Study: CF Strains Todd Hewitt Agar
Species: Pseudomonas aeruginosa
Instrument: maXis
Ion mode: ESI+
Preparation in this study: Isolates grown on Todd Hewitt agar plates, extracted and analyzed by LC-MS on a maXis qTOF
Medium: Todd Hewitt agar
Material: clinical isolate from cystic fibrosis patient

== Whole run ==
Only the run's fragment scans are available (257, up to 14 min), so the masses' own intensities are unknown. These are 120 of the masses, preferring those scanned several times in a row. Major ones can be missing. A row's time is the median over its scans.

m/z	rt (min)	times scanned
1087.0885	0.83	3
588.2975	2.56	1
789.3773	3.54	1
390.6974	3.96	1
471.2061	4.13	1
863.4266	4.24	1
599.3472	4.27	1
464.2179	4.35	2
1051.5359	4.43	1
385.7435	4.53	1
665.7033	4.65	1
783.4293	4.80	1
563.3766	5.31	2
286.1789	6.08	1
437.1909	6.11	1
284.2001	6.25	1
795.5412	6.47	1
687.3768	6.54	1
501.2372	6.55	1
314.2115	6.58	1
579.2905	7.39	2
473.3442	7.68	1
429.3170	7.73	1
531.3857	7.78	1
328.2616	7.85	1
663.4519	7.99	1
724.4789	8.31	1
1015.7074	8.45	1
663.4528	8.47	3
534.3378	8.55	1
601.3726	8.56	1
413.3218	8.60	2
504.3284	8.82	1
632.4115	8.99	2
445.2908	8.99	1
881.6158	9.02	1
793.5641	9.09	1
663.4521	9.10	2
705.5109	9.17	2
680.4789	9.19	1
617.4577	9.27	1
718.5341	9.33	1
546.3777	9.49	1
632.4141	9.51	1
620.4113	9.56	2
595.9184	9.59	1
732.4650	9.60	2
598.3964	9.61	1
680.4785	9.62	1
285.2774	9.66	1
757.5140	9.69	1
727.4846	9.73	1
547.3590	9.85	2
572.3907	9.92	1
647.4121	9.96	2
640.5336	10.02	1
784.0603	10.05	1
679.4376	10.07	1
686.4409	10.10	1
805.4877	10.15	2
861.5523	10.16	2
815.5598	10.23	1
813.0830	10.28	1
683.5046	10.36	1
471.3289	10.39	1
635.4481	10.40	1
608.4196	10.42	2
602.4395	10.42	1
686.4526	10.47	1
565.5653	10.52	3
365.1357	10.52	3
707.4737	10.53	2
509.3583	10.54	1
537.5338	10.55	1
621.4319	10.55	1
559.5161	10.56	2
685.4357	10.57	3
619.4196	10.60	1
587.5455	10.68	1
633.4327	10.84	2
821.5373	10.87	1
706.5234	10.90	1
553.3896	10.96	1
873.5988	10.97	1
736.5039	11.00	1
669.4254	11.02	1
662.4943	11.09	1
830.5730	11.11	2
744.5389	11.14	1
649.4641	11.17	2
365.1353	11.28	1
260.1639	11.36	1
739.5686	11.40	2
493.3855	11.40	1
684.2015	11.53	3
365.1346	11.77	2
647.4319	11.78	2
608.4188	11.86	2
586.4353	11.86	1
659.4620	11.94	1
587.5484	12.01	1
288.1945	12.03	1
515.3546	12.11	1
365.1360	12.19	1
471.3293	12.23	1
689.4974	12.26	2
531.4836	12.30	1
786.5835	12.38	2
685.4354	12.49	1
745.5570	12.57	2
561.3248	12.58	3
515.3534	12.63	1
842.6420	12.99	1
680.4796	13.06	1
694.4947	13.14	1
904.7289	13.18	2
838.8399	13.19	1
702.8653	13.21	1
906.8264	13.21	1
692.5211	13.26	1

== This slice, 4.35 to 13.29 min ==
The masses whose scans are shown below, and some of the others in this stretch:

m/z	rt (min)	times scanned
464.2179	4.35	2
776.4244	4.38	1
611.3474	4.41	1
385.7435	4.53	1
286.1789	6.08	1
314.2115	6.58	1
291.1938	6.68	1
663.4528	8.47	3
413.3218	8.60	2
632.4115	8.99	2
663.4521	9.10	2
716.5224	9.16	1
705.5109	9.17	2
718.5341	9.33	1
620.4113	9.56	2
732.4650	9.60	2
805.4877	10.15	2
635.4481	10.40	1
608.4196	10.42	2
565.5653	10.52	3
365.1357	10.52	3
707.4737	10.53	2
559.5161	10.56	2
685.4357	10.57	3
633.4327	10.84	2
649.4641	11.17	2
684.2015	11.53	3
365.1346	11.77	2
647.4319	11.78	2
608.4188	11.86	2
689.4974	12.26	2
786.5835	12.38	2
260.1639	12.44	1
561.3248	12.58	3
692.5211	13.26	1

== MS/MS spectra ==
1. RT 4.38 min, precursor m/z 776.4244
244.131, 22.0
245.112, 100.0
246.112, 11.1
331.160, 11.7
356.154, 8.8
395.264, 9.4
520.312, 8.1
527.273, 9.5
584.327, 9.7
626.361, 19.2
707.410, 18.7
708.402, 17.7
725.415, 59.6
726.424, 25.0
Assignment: Formula: undetermined. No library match.

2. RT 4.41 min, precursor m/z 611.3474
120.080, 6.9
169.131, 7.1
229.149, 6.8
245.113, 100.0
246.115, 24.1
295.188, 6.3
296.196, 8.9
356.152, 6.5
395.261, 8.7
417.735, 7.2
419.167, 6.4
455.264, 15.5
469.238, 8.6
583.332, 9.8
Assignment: Formula: undetermined. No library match.

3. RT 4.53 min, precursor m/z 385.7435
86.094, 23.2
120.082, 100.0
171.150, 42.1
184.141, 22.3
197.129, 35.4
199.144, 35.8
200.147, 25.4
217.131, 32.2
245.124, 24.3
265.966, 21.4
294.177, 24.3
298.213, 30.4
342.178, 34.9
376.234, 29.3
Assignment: Fragments with one fitting formula: 171.150 C9H19N2O+. Formula: undetermined. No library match.

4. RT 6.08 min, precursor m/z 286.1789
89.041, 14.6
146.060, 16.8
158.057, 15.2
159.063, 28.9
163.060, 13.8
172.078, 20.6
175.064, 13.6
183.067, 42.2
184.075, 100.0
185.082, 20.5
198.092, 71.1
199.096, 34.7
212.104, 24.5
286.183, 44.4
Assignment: Ranked ion formulas (unconfirmed): C18H24NO2+ 0.50. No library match.

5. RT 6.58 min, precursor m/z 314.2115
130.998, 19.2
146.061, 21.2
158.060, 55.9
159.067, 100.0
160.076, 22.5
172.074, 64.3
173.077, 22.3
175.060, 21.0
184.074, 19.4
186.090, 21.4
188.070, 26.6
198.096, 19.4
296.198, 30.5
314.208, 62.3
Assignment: C20H28NO2+; most likely C20H27NO2 as [M+H]+. No structure assigned.
Peak assignments:
- 146.061 = C9H8NO+
- 158.060 = C10H8NO+
- 160.076 = C10H10NO+
- 172.074 = C11H10NO+
- 186.090 = C12H12NO+
- 188.070 = C11H10NO2+
- 296.198 = C20H26NO+
- 314.208 = C20H28NO2+ (precursor)

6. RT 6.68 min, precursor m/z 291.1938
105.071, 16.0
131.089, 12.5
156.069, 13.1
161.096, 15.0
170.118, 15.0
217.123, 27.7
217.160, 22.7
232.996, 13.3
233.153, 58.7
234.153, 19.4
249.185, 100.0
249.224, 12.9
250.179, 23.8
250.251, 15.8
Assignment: Ion formula C18H27O3+; adduct and structure open. This scan alone may not settle the call.
Peak assignments:
- 105.071 = C8H9+
- 161.096 = C11H13O+
- 217.123 = C14H17O2+
- 233.153 = C15H21O2+
- 249.185 = C16H25O2+

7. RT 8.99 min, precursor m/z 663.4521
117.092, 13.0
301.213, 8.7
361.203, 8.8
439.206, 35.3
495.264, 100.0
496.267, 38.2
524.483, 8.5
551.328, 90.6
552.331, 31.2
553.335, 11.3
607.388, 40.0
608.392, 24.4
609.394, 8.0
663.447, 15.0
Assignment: C42H63O4P, [M+H]+: Tris(2,4-di-tert-butylphenyl)phosphate or an isomer (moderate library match). CC(C)(C)c1ccc(OP(=O)(Oc2ccc(C(C)(C)C)cc2C(C)(C)C)Oc2ccc(C(C)(C)C)cc2C(C)(C)C)c(C(C)(C)C)c1.
Peak assignments:
- 495.264 = C30H40O4P+
- 551.328 = C34H48O4P+
- 607.388 = C38H56O4P+
- 663.447 = C42H64O4P+ (precursor)

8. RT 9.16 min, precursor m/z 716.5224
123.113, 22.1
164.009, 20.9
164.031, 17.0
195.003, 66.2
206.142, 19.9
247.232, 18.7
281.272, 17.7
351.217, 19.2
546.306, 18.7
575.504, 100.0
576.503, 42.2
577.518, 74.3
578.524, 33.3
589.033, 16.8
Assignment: Lipid: PE 34:2 (C39H74NO8P, [M+H]+). Only the total of carbons and double bonds is known.
Peak assignments:
- 164.009 = C4H7NO4P+
- 351.217 = C20H31O5+
- 575.504 = C37H67O4+
- 577.518 = C37H69O4+

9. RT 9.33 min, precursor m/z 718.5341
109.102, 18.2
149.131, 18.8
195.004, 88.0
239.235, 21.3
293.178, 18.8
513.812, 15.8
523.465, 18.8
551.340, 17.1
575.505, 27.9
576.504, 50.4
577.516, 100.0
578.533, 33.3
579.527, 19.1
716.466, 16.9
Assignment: PE 34:1, C39H76NO8P, [M+H]+; phosphatidylethanolamine by its class-specific fragments. Only the total of carbons and double bonds is known.
Peak assignments:
- 149.131 = C11H17+
- 195.004 = C5H8O6P+
- 239.235 = C16H31O+
- 575.505 = C37H67O4+
- 577.516 = C37H69O4+

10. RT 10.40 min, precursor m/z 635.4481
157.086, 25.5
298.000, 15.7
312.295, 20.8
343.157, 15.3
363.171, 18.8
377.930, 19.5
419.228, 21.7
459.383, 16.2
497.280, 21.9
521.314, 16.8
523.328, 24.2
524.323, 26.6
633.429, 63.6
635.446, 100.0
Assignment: Formula: undetermined. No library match.

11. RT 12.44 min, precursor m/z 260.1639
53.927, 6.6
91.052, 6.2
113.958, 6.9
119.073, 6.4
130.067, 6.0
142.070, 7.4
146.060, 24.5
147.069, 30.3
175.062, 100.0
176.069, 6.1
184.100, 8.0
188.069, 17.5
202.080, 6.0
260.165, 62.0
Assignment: Level 3: C16H21NO2 | [M+H]+ | 2-heptyl-3-hydroxy-4(1H)-Quinolone or isomer | CCCCCCCc1[nH]c2ccccc2c(=O)c1O.
Peak assignments:
- 146.060 = C9H8NO+
- 176.069 = C10H10NO2+
- 188.069 = C11H10NO2+
- 260.165 = C16H22NO2+ (precursor)

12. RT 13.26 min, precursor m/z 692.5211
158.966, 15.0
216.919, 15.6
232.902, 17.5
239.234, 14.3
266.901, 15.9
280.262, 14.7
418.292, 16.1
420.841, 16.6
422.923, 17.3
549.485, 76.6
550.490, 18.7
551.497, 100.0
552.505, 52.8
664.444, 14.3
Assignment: phosphatidylethanolamine; PE 32:0; C37H74NO8P; [M+H]+.
Peak assignments:
- 280.262 = C18H34NO+
- 549.485 = C35H65O4+

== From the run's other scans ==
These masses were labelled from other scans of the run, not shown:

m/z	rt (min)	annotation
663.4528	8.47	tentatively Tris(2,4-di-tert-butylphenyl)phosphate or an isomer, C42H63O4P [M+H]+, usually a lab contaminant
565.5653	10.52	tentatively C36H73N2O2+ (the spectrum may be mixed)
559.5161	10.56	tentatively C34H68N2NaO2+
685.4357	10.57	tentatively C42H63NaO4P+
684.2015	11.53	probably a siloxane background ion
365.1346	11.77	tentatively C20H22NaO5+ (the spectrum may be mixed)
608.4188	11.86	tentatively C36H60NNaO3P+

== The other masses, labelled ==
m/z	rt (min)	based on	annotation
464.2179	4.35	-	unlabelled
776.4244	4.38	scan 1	unlabelled
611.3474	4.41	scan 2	unlabelled
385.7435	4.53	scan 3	unlabelled
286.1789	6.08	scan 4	unlabelled
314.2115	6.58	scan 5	probably C20H27NO2 [M+H]+
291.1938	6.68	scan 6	probably C18H27O3+
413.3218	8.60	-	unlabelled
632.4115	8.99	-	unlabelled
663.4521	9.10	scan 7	tentatively Tris(2,4-di-tert-butylphenyl)phosphate or an isomer, C42H63O4P [M+H]+, usually a lab contaminant
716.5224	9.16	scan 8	PE 34:2, C39H74NO8P [M+H]+
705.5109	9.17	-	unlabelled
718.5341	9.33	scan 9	PE 34:1, C39H76NO8P [M+H]+
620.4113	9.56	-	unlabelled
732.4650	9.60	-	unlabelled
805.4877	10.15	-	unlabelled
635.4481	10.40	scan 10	unlabelled
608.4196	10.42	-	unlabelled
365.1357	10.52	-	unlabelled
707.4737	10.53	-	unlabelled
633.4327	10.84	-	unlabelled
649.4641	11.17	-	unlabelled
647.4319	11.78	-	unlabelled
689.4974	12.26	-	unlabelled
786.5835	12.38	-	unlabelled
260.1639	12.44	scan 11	tentatively 2-heptyl-3-hydroxy-4(1H)-Quinolone or an isomer, C16H21NO2 [M+H]+
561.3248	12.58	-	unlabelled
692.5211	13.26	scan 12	PE 32:0, C37H74NO8P [M+H]+